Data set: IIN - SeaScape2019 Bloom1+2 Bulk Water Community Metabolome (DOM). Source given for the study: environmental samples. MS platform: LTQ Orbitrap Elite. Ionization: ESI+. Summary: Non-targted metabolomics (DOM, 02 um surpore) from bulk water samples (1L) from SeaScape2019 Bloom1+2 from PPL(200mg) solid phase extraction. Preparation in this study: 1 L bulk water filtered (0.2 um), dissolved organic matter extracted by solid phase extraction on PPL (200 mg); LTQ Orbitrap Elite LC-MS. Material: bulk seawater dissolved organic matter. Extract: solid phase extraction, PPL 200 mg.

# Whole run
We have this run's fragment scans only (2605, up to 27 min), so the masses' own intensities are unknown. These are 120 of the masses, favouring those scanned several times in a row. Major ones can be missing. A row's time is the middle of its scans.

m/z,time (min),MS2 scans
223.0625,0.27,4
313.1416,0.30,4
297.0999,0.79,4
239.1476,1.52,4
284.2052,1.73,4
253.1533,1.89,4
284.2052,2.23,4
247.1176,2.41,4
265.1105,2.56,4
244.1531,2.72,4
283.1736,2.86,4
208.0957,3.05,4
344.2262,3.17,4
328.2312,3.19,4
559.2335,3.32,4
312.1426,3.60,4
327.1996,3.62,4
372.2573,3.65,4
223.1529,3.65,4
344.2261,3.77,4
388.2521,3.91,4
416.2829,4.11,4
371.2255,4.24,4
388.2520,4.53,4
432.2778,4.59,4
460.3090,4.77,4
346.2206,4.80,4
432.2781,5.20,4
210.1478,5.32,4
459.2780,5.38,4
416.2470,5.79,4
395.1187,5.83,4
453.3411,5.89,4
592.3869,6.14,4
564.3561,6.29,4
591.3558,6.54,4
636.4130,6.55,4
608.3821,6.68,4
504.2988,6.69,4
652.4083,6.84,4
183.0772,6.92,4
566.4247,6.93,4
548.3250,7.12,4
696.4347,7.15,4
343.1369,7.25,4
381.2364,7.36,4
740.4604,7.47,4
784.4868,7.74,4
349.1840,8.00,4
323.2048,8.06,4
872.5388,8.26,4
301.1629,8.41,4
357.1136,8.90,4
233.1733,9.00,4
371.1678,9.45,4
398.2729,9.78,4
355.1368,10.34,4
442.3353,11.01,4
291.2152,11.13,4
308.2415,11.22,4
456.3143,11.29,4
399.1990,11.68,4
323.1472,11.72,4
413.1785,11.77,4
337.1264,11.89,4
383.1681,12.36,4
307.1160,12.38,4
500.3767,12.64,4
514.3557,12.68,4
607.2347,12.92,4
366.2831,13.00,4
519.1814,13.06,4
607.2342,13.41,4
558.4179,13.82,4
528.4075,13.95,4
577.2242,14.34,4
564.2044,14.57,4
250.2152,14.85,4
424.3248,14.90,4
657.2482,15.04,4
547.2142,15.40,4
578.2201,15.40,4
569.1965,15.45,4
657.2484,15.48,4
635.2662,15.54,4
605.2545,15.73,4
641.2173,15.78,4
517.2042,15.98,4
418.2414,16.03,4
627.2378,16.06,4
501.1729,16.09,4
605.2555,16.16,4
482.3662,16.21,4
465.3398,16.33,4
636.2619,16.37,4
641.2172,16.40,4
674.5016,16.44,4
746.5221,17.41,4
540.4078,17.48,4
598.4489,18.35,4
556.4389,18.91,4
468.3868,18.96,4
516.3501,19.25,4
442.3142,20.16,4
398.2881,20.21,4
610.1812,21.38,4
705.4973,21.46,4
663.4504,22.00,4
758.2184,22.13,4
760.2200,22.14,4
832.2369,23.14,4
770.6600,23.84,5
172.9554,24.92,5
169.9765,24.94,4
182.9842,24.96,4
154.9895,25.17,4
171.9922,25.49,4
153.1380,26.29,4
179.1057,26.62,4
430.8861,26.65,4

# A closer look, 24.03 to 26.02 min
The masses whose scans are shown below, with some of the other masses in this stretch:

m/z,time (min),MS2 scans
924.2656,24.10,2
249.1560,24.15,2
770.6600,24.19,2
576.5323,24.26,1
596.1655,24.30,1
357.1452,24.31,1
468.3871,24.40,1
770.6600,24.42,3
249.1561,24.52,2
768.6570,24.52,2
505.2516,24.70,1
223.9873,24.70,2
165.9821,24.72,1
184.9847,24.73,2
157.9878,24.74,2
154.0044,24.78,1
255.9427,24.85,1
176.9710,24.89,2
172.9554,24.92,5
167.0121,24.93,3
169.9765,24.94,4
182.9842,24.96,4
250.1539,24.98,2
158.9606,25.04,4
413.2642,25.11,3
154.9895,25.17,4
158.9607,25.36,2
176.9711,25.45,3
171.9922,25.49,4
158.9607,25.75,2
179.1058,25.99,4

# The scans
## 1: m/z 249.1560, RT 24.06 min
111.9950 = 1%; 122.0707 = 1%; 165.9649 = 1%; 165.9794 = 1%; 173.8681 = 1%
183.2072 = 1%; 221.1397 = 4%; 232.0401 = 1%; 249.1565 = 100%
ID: Composition C12H22N2NaO2+; not identified further. This ion alone may not settle the call.

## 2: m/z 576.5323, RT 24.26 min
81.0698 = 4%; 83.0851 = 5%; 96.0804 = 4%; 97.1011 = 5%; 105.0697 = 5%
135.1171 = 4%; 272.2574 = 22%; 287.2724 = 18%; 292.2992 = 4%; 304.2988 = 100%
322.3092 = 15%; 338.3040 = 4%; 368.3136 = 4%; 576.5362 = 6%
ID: Composition C37H70NO3+; not identified further.
Peak formulas, by exact mass: m/z 81.0698 C6H9+; m/z 83.0851 C6H11+; m/z 96.0804 C6H10N+; m/z 97.1011 C7H13+; m/z 105.0697 C8H9+; m/z 272.2574 C16H34NO2+; m/z 287.2724 C21H35+; m/z 292.2992 C20H38N+; m/z 304.2988 C21H38N+; m/z 322.3092 C21H40NO+; m/z 576.5362 precursor

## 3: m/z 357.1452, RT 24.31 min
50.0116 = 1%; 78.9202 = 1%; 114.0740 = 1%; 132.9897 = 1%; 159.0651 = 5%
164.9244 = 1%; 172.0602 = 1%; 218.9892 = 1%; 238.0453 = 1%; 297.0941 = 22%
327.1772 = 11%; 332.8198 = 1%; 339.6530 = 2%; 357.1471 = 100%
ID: Fragments with one fitting formula: 172.0602 C7H10NO4+, 159.0651 C7H11O4+. No formula scored well. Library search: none.

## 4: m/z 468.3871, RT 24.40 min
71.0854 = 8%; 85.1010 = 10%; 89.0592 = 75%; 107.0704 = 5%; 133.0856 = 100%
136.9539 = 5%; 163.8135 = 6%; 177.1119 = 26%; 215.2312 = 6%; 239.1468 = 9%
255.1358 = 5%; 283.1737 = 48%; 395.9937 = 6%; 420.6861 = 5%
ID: Ion C24H54NO7+, likely [M+NH4]+ of C24H50O7; structure open. Likely class: Organooxygen compounds.
Peak formulas, by exact mass: m/z 71.0854 C5H11+; m/z 85.1010 C6H13+; m/z 107.0704 C4H11O3+; m/z 283.1737 C12H27O7+
Possible structures for C24H50O7 [M+NH4]+ (probability): 0.38 Hexaethylene glycol monododecyl ether, CCCCCCCCCCCCOCCOCCOCCOCCOCCOCCO; 0.05 CCCCCCCCCCC(C)OCCOCCOCCOCCOCCOCCO (in silico); 0.57 not listed

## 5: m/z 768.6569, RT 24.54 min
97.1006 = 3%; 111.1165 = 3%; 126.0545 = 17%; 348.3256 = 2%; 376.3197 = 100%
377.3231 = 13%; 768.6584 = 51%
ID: Tentative composition C48H86N3O4+.
Peak formulas, by exact mass: m/z 126.0545 C6H8NO2+; m/z 376.3197 C24H42NO2+; m/z 768.6584 precursor

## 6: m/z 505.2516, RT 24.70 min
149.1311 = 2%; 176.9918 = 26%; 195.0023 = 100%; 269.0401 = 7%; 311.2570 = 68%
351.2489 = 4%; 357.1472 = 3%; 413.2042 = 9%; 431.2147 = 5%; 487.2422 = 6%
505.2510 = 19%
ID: [M+Na]+ of LPG 16:1, C22H43O9P.
Peak formulas, by exact mass: m/z 176.9918 C3H7NaO5P+; m/z 195.0023 C3H9NaO6P+; m/z 311.2570 C19H35O3+; m/z 351.2489 C19H36NaO4+; m/z 413.2042 C19H35NaO6P+ (C3H8O3 lost); m/z 431.2147 C19H37NaO7P+ (C3H6O2 lost); m/z 487.2422 C22H41NaO8P+ (H2O lost); m/z 505.2510 precursor

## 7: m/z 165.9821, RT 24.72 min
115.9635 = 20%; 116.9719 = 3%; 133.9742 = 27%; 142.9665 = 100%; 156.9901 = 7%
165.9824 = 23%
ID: Reads as inorganic or metal-containing ion.

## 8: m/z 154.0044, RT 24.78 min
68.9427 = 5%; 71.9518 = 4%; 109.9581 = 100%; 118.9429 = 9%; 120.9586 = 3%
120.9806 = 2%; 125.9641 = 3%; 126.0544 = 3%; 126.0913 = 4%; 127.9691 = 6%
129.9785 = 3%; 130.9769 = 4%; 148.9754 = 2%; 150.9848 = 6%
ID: Reads as inorganic or metal-containing ion.

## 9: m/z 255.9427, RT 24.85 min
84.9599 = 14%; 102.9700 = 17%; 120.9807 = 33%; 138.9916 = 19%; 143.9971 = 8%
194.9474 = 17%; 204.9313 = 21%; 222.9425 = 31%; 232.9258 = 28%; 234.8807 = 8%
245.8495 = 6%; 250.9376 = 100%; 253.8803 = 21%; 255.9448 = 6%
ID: Reads as inorganic or metal-containing ion.

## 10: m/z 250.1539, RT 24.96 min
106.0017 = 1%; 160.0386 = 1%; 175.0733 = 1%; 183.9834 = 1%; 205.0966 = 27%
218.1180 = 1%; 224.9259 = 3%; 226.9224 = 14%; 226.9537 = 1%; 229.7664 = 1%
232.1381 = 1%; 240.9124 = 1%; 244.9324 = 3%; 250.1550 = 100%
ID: Tentatively Amidantel, COCC(=O)Nc1ccc(N=C(C)N(C)C)cc1 (C13H19N3O2, [M+H]+).
Peak formulas, by exact mass: m/z 205.0966 C11H13N2O2+ (C2H7N lost); m/z 250.1550 precursor
Possible structures for C13H19N3O2 [M+H]+ (probability): 0.57 Amidantel, COCC(=O)Nc1ccc(N=C(C)N(C)C)cc1; 0.43 not listed

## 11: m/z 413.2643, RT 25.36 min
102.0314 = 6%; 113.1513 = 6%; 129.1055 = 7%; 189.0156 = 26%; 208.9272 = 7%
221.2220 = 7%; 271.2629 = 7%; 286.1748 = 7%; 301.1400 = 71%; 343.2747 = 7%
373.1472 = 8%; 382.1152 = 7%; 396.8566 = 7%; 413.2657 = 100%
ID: [M+Na]+ of C24H38O4; a weak lead is Diisooctyl phthalate, CC(C)CCCCCOC(=O)c1ccccc1C(=O)OCCCCCC(C)C or something close to it. Likely class: Benzene and substituted derivatives.
Peak formulas, by exact mass: m/z 189.0156 C8H6NaO4+; m/z 271.2629 C17H35O2+; m/z 301.1400 C16H22NaO4+; m/z 413.2657 precursor

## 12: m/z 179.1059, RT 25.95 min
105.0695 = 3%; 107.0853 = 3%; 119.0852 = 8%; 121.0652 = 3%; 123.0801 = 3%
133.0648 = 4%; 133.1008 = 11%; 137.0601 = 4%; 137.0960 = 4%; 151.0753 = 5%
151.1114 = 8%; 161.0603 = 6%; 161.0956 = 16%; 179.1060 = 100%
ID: Composition C11H15O2+; not identified further.
Peak formulas, by exact mass: m/z 105.0695 C8H9+ (C3H6O2 lost); m/z 107.0853 C8H11+ (C3H4O2 lost); m/z 119.0852 C9H11+ (C2H4O2 lost); m/z 121.0652 C8H9O+ (C3H6O lost); m/z 123.0801 C8H11O+ (C3H4O lost); m/z 133.0648 C9H9O+ (C2H6O lost); m/z 133.1008 C10H13+ (CH2O2 lost); m/z 137.0601 C8H9O2+ (C3H6 lost); m/z 137.0960 C9H13O+ (C2H2O lost); m/z 151.0753 C9H11O2+ (C2H4 lost); m/z 151.1114 C10H15O+ (CO lost); m/z 161.0956 C11H13O+ (H2O lost); m/z 179.1060 precursor

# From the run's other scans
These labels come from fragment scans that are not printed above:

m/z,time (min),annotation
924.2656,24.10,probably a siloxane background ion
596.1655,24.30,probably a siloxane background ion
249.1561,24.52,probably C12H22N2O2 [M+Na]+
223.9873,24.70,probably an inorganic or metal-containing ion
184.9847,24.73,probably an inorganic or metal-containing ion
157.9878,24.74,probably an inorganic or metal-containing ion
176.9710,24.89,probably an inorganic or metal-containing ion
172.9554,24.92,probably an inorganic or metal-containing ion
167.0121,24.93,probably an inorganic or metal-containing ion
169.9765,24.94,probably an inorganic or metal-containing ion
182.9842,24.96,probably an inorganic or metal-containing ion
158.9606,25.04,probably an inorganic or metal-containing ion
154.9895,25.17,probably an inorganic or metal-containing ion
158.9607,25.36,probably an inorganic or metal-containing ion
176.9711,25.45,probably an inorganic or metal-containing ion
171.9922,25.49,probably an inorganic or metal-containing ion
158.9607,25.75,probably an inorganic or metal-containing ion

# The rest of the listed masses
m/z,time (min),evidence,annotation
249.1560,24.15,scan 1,probably C12H22N2NaO2+
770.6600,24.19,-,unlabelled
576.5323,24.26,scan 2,C37H70NO3+
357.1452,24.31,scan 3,unlabelled
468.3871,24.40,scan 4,probably C24H50O7 [M+NH4]+
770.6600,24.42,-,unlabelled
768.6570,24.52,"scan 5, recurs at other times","tentatively C48H86N3O4+ (perhaps background, or a peak's tail)"
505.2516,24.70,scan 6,"LPG 16:1, C22H43O9P [M+Na]+"
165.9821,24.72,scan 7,probably an inorganic or metal-containing ion
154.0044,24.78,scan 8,probably an inorganic or metal-containing ion
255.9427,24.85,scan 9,probably an inorganic or metal-containing ion
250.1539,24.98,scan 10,"tentatively Amidantel, C13H19N3O2 [M+H]+"
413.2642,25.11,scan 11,"tentatively Diisooctyl phthalate or an isomer, C24H38O4 [M+Na]+, usually a lab contaminant"
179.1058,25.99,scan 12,C11H15O2+